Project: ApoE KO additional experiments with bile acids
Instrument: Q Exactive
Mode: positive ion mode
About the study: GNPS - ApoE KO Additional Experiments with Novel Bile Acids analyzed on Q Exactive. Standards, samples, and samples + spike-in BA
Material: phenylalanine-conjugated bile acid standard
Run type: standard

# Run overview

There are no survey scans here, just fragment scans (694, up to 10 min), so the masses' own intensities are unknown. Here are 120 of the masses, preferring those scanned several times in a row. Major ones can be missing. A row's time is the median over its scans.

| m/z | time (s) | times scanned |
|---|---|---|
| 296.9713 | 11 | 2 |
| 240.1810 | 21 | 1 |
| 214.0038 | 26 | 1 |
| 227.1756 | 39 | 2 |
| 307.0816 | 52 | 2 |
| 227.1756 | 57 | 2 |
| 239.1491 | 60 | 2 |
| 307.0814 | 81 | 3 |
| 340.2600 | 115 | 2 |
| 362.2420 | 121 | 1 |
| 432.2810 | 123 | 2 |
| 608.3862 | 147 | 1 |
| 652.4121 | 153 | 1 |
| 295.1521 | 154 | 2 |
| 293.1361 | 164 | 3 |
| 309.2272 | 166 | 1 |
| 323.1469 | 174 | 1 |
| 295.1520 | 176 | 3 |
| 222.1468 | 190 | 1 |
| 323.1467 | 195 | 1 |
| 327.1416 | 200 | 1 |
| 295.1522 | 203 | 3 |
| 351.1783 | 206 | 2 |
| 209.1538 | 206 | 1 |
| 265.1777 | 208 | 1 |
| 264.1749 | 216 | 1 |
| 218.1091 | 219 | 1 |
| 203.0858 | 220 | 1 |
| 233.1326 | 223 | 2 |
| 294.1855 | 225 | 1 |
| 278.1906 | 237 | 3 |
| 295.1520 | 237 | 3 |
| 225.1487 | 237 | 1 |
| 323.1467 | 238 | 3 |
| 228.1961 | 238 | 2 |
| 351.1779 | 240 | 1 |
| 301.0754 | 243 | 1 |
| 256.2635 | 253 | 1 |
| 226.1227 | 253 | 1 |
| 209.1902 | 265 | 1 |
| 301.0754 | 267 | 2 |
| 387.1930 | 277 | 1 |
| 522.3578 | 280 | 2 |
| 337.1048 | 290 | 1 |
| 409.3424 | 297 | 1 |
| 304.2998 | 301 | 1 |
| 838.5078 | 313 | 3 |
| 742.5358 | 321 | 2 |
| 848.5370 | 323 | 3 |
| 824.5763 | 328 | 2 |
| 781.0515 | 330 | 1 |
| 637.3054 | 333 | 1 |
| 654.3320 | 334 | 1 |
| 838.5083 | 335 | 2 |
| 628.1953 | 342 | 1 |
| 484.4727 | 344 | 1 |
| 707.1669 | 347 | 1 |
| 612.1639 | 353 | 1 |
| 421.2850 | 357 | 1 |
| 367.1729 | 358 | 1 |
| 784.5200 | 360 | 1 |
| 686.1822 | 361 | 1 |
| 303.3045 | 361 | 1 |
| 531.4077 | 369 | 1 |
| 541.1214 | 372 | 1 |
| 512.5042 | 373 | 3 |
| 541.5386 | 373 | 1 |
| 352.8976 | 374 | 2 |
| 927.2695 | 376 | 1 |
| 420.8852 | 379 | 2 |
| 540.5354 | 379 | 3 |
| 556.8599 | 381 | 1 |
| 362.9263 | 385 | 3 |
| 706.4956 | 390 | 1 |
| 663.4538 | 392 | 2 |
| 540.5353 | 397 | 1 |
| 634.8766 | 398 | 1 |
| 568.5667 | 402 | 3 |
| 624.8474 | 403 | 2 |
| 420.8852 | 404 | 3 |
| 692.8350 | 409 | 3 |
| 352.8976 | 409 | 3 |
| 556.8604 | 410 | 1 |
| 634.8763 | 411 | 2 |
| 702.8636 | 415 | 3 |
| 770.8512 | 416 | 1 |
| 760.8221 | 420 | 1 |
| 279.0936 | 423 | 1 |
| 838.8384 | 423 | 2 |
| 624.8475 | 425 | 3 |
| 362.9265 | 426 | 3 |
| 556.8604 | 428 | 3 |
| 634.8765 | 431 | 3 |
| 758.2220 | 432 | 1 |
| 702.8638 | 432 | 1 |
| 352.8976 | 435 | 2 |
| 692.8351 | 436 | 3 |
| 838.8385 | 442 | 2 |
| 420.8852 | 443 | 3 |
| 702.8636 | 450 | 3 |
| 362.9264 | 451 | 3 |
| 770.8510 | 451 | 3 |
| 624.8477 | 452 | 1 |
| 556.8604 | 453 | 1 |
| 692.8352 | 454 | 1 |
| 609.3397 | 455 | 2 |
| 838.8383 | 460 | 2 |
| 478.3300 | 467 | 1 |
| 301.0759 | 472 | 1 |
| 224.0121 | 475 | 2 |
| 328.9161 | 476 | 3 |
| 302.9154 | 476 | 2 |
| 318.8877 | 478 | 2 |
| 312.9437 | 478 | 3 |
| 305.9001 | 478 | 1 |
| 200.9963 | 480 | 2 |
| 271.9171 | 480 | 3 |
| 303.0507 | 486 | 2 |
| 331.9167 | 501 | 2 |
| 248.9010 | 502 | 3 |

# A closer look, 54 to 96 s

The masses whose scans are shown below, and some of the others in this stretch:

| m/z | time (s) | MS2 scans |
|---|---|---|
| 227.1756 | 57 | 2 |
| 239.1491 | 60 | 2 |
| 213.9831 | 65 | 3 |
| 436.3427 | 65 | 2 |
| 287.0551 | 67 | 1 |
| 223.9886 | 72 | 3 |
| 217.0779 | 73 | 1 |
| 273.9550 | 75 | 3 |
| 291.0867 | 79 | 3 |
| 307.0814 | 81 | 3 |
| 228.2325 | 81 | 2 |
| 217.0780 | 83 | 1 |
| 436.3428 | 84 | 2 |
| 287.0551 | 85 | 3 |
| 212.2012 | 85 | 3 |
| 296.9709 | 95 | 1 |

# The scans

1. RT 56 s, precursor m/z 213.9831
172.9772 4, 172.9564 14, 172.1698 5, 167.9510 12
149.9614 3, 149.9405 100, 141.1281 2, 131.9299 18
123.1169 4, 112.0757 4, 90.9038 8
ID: Likely inorganic or metal-containing ion. Estimated probability 0.80.

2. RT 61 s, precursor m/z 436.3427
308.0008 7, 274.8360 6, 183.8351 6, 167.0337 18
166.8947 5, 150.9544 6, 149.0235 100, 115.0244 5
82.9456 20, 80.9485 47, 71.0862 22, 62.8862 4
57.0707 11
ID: Low-mass fragments fit 71.0862 C5H11+, 57.0707 C4H9+. No confident formula. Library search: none.

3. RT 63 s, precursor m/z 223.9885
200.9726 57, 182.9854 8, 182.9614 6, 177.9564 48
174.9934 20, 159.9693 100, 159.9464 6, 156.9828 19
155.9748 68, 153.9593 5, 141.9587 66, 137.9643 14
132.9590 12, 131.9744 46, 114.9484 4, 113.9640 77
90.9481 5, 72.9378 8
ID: Likely inorganic or metal-containing ion. Estimated probability 0.80.

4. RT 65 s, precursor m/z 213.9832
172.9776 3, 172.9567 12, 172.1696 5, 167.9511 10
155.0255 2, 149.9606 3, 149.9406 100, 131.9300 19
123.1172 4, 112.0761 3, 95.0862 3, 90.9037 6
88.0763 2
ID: Likely inorganic or metal-containing ion. Estimated probability 0.80.

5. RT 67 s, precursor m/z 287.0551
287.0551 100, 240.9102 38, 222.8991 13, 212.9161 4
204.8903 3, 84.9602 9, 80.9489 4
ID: Likely inorganic or metal-containing ion. Estimated probability 0.80.

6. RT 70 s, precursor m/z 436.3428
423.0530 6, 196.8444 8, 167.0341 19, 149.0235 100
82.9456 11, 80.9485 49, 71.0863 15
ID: Ion C26H46NO4+, likely [M+NH4]+ of C26H42O4; structure open. Estimated probability 0.89. Class: Benzene and substituted derivatives.
Ranked candidates for C26H42O4 [M+NH4]+:
Dinonyl phthalate, CCCCCCCCCOC(=O)c1ccccc1C(=O)OCCCCCCCCC: 0.11
Octyl decyl phthalate, CCCCCCCCCCOC(=O)c1ccccc1C(=O)OCCCCCCCC: 0.05
1-O-heptyl 2-O-undecyl benzene-1,2-dicarboxylate, CCCCCCCCCCCOC(=O)c1ccccc1C(=O)OCCCCCCC: 0.04
bis(2-ethylheptyl) benzene-1,2-dicarboxylate, CCCCCC(CC)COC(=O)c1ccccc1C(=O)OCC(CC)CCCCC: 0.03
not listed: 0.77
Peak assignments:
m/z 167.0341 C8H7O4+
m/z 149.0235 C8H5O3+
m/z 71.0863 C5H11+

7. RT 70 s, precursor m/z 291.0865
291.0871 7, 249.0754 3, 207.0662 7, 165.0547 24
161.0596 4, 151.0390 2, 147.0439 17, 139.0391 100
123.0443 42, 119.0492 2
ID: Putatively epicatechin (C15H14O6, [M+H]+): Oc1cc(O)c2c(c1)OC(c1ccc(O)c(O)c1)C(O)C2 Alternative with the same formula: 3`,4,4`,5,7-Pentahydroxyflavan (Oc1cc(O)c2c(c1)OC(c1ccc(O)c(O)c1)CC2O). Class: Flavonoids.
Peak assignments:
m/z 291.0871 precursor
m/z 249.0754 C13H13O5+
m/z 207.0662 C11H11O4+
m/z 165.0547 C9H9O3+
m/z 161.0596 C10H9O2+
m/z 151.0390 C8H7O3+
m/z 147.0439 C9H7O2+
m/z 139.0391 C7H7O3+
m/z 123.0443 C7H7O2+
m/z 119.0492 C8H7O+

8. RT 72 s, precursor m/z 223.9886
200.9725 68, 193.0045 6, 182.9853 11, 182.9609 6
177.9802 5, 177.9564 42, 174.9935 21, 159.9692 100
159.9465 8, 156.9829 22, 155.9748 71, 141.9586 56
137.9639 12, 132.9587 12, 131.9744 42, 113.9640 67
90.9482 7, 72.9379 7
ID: Likely inorganic or metal-containing ion. Estimated probability 0.80.

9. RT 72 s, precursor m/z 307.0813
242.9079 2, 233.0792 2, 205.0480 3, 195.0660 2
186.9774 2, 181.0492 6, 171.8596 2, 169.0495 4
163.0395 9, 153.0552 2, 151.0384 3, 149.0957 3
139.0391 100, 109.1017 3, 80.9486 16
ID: [M+H]+ of C15H14O7, probably Epigallocatechin, Oc1cc(O)c2c(c1)OC(c1cc(O)c(O)c(O)c1)C(O)C2. Estimated probability 0.85. Class: Flavonoids.
Ranked candidates for C15H14O7 [M+H]+:
Epigallocatechin, Oc1cc(O)c2c(c1)OC(c1cc(O)c(O)c(O)c1)C(O)C2: 0.85
not listed: 0.15
Peak assignments:
m/z 181.0492 C9H9O4+
m/z 163.0395 C9H7O3+
m/z 139.0391 C7H7O3+

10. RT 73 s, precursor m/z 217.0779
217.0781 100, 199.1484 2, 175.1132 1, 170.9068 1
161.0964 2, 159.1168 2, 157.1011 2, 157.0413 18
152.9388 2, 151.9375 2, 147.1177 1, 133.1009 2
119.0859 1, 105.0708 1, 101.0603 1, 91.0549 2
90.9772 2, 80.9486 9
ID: Ion formula probably C13H14OP+.

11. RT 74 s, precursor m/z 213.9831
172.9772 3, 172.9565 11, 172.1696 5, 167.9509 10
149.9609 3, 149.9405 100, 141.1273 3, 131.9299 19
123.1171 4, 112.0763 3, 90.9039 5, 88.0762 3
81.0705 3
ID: Likely inorganic or metal-containing ion. Estimated probability 0.80.

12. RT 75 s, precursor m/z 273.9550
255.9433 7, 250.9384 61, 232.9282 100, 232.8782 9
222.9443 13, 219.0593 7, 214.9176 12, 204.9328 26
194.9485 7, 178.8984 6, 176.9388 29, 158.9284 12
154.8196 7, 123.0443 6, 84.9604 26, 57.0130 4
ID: Likely inorganic or metal-containing ion. Estimated probability 0.80.

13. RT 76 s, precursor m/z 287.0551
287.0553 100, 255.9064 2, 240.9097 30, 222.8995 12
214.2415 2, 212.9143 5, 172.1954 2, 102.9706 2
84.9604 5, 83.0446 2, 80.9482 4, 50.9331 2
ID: Likely inorganic or metal-containing ion. Estimated probability 0.80.

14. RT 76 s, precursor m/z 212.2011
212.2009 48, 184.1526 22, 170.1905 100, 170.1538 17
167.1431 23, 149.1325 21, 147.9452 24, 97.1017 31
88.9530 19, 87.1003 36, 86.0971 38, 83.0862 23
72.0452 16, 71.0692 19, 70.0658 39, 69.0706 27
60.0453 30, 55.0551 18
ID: Ion C13H26NO+, likely [M+H]+ of C13H25NO; structure open. Estimated probability 0.78.
Ranked candidates for C13H25NO [M+H]+:
N-undec-10-enylacetamide, C=CCCCCCCCCCNC(C)=O: 0.42
not listed: 0.58
Peak assignments:
m/z 212.2009 precursor
m/z 170.1905 C11H24N+
m/z 170.1538 C10H20NO+
m/z 167.1431 C11H19O+
m/z 149.1325 C11H17+
m/z 97.1017 C7H13+
m/z 86.0971 C5H12N+
m/z 83.0862 C6H11+
m/z 72.0452 C3H6NO+
m/z 70.0658 C4H8N+
m/z 69.0706 C5H9+
m/z 60.0453 C2H6NO+
m/z 55.0551 C4H7+

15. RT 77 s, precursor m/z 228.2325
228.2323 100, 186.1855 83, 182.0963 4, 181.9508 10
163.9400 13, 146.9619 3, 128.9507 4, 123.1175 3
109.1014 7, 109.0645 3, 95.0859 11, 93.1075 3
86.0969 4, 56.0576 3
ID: Ion C14H30NO+, likely [M+H]+ of C14H29NO; structure open. Estimated probability 0.93.
Ranked candidates for C14H29NO [M+H]+:
N-propan-2-ylundecanamide, CCCCCCCCCCC(=O)NC(C)C: 0.19
N-propylundecanamide, CCCCCCCCCCC(=O)NCCC: 0.08
NN-Dimethyllauramide, CCCCCCCCCCCC(=O)N(C)C: 0.04
not listed: 0.69
Peak assignments:
m/z 228.2323 precursor
m/z 186.1855 C11H24NO+
m/z 123.1175 C9H15+
m/z 109.1014 C8H13+
m/z 95.0859 C7H11+
m/z 86.0969 C5H12N+

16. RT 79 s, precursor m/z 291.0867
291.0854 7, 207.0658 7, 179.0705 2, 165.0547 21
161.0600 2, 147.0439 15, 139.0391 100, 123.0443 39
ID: epicatechin, C15H14O6, [M+H]+, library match (level 2). SMILES Oc1cc(O)c2c(c1)OC(c1ccc(O)c(O)c1)C(O)C2 The isomer 3`,4,4`,5,7-Pentahydroxyflavan (Oc1cc(O)c2c(c1)OC(c1ccc(O)c(O)c1)CC2O) fits about as well. Compound class: Phenylpropanoids and polyketides / Flavonoids.
Peak assignments:
m/z 291.0854 precursor
m/z 207.0658 C11H11O4+
m/z 179.0705 C10H11O3+
m/z 165.0547 C9H9O3+
m/z 161.0600 C10H9O2+
m/z 147.0439 C9H7O2+
m/z 139.0391 C7H7O3+
m/z 123.0443 C7H7O2+

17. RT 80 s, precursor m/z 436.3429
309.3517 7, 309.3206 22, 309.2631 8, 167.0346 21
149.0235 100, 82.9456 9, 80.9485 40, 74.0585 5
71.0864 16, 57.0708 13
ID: Ion C26H46NO4+, likely [M+NH4]+ of C26H42O4; structure open. Estimated probability 0.88. Class: Benzene and substituted derivatives.
Ranked candidates for C26H42O4 [M+NH4]+:
Dinonyl phthalate, CCCCCCCCCOC(=O)c1ccccc1C(=O)OCCCCCCCCC: 0.11
Octyl decyl phthalate, CCCCCCCCCCOC(=O)c1ccccc1C(=O)OCCCCCCCC: 0.05
1-O-heptyl 2-O-undecyl benzene-1,2-dicarboxylate, CCCCCCCCCCCOC(=O)c1ccccc1C(=O)OCCCCCCC: 0.04
bis(2-ethylheptyl) benzene-1,2-dicarboxylate, CCCCCC(CC)COC(=O)c1ccccc1C(=O)OCC(CC)CCCCC: 0.03
not listed: 0.77
Peak assignments:
m/z 167.0346 C8H7O4+
m/z 149.0235 C8H5O3+
m/z 71.0864 C5H11+
m/z 57.0708 C4H9+

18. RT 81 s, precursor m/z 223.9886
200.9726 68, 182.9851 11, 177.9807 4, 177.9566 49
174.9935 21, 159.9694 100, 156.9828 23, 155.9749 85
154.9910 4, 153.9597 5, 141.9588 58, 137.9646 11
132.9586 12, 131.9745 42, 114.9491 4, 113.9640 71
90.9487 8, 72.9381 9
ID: Likely inorganic or metal-containing ion. Estimated probability 0.80.

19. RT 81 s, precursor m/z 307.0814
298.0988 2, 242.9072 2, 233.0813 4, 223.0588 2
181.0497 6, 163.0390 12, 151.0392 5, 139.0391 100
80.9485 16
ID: Tentative: Epigallocatechin (C15H14O7, [M+H]+), Oc1cc(O)c2c(c1)OC(c1cc(O)c(O)c(O)c1)C(O)C2, or a close isomer. Belongs to Flavonoids.
Peak assignments:
m/z 181.0497 C9H9O4+
m/z 163.0390 C9H7O3+
m/z 151.0392 C8H7O3+
m/z 139.0391 C7H7O3+

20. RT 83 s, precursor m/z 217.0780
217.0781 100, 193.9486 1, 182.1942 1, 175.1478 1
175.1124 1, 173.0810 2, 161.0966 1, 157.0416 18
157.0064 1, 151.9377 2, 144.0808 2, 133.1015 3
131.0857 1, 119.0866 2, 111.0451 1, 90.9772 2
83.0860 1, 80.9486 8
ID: Ion formula probably C13H14OP+.

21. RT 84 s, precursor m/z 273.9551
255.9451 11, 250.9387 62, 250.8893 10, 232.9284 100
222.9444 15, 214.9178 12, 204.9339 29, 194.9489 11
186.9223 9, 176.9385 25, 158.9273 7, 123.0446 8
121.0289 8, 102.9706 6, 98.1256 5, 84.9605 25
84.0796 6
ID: Likely inorganic or metal-containing ion. Estimated probability 0.80.

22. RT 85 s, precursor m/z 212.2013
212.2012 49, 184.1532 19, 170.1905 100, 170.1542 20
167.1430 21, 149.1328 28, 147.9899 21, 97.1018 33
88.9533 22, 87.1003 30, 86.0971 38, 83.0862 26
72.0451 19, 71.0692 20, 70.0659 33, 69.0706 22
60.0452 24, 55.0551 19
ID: Ion C13H26NO+, likely [M+H]+ of C13H25NO; structure open. Estimated probability 0.78.
Ranked candidates for C13H25NO [M+H]+:
N-undec-10-enylacetamide, C=CCCCCCCCCCNC(C)=O: 0.42
not listed: 0.58
Peak assignments:
m/z 212.2012 precursor
m/z 170.1905 C11H24N+
m/z 170.1542 C10H20NO+
m/z 167.1430 C11H19O+
m/z 149.1328 C11H17+
m/z 97.1018 C7H13+
m/z 86.0971 C5H12N+
m/z 83.0862 C6H11+
m/z 72.0451 C3H6NO+
m/z 70.0659 C4H8N+
m/z 69.0706 C5H9+
m/z 60.0452 C2H6NO+
m/z 55.0551 C4H7+

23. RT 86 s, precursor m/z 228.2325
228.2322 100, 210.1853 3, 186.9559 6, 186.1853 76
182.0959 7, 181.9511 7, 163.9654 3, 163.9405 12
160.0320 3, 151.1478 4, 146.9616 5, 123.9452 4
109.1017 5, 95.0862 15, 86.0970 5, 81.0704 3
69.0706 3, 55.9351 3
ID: Ion C14H30NO+, likely [M+H]+ of C14H29NO; structure open. Estimated probability 0.93.
Ranked candidates for C14H29NO [M+H]+:
N-propan-2-ylundecanamide, CCCCCCCCCCC(=O)NC(C)C: 0.19
N-propylundecanamide, CCCCCCCCCCC(=O)NCCC: 0.08
NN-Dimethyllauramide, CCCCCCCCCCCC(=O)N(C)C: 0.04
not listed: 0.69
Peak assignments:
m/z 228.2322 precursor
m/z 186.1853 C11H24NO+
m/z 151.1478 C11H19+
m/z 109.1017 C8H13+
m/z 95.0862 C7H11+
m/z 86.0970 C5H12N+
m/z 81.0704 C6H9+

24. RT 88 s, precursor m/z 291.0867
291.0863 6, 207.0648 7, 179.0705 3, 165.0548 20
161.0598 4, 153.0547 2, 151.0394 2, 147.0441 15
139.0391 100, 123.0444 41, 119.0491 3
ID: Level 2: epicatechin | C15H14O6 | [M+H]+ | Oc1cc(O)c2c(c1)OC(c1ccc(O)c(O)c1)C(O)C2 The spectrum does not separate it from 3`,4,4`,5,7-Pentahydroxyflavan (Oc1cc(O)c2c(c1)OC(c1ccc(O)c(O)c1)CC2O). Belongs to Phenylpropanoids and polyketides > Flavonoids.
Peak assignments:
m/z 291.0863 precursor
m/z 207.0648 C11H11O4+
m/z 179.0705 C10H11O3+
m/z 165.0548 C9H9O3+
m/z 161.0598 C10H9O2+
m/z 153.0547 C8H9O3+
m/z 151.0394 C8H7O3+
m/z 147.0441 C9H7O2+
m/z 139.0391 C7H7O3+
m/z 123.0444 C7H7O2+
m/z 119.0491 C8H7O+

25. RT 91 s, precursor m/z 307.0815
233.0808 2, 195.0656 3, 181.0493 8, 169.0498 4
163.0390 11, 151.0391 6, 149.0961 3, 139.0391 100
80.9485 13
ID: C15H14O7, [M+H]+: Epigallocatechin or an isomer (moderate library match). Oc1cc(O)c2c(c1)OC(c1cc(O)c(O)c(O)c1)C(O)C2. (Phenylpropanoids and polyketides > Flavonoids).
Peak assignments:
m/z 195.0656 C10H11O4+
m/z 181.0493 C9H9O4+
m/z 169.0498 C8H9O4+
m/z 163.0390 C9H7O3+
m/z 151.0391 C8H7O3+
m/z 139.0391 C7H7O3+

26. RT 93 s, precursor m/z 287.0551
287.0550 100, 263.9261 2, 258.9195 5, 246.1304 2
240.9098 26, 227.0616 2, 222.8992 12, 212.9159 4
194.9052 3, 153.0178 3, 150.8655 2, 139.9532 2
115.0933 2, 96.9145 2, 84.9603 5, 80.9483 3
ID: Likely inorganic or metal-containing ion. Estimated probability 0.80.

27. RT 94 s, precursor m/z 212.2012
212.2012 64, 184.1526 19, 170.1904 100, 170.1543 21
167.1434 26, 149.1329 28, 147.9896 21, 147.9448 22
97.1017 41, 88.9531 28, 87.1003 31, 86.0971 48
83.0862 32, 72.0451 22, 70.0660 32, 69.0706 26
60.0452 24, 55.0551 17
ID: Ion C13H26NO+, likely [M+H]+ of C13H25NO; structure open. Estimated probability 0.78.
Ranked candidates for C13H25NO [M+H]+:
N-undec-10-enylacetamide, C=CCCCCCCCCCNC(C)=O: 0.42
not listed: 0.58
Peak assignments:
m/z 212.2012 precursor
m/z 170.1904 C11H24N+
m/z 170.1543 C10H20NO+
m/z 167.1434 C11H19O+
m/z 149.1329 C11H17+
m/z 97.1017 C7H13+
m/z 86.0971 C5H12N+
m/z 83.0862 C6H11+
m/z 72.0451 C3H6NO+
m/z 70.0660 C4H8N+
m/z 69.0706 C5H9+
m/z 60.0452 C2H6NO+
m/z 55.0551 C4H7+

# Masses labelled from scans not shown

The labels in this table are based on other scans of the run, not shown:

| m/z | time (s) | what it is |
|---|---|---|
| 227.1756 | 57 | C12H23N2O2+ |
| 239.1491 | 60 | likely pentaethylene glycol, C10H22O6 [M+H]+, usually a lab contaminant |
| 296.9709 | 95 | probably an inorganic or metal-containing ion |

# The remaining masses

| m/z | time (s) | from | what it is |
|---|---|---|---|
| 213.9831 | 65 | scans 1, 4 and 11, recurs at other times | probably an inorganic or metal-containing ion (perhaps background, or a peak's tail) |
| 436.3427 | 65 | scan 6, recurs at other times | probably C26H42O4 [M+NH4]+ (perhaps background, or a peak's tail) |
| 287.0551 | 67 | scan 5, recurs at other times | probably an inorganic or metal-containing ion (perhaps background, or a peak's tail) |
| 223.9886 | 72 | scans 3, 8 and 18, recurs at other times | probably an inorganic or metal-containing ion (perhaps background, or a peak's tail) |
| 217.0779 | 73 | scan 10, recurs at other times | tentatively C13H14OP+ (perhaps background, or a peak's tail) |
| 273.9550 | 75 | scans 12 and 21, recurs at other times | probably an inorganic or metal-containing ion (perhaps background, or a peak's tail) |
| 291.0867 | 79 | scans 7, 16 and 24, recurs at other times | putatively epicatechin or an isomer, C15H14O6 [M+H]+ (perhaps background, or a peak's tail) |
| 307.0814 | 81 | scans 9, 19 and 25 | likely Epigallocatechin, C15H14O7 [M+H]+ |
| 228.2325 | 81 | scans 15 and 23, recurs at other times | probably C14H29NO [M+H]+ (perhaps background, or a peak's tail) |
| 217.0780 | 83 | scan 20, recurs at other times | tentatively C13H14OP+ (perhaps background, or a peak's tail) |
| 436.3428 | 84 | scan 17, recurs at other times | probably C26H42O4 [M+NH4]+ (perhaps background, or a peak's tail) |
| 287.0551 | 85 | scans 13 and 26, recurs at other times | probably an inorganic or metal-containing ion (perhaps background, or a peak's tail) |
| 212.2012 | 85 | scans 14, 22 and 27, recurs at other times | probably C13H25NO [M+H]+ (perhaps background, or a peak's tail) |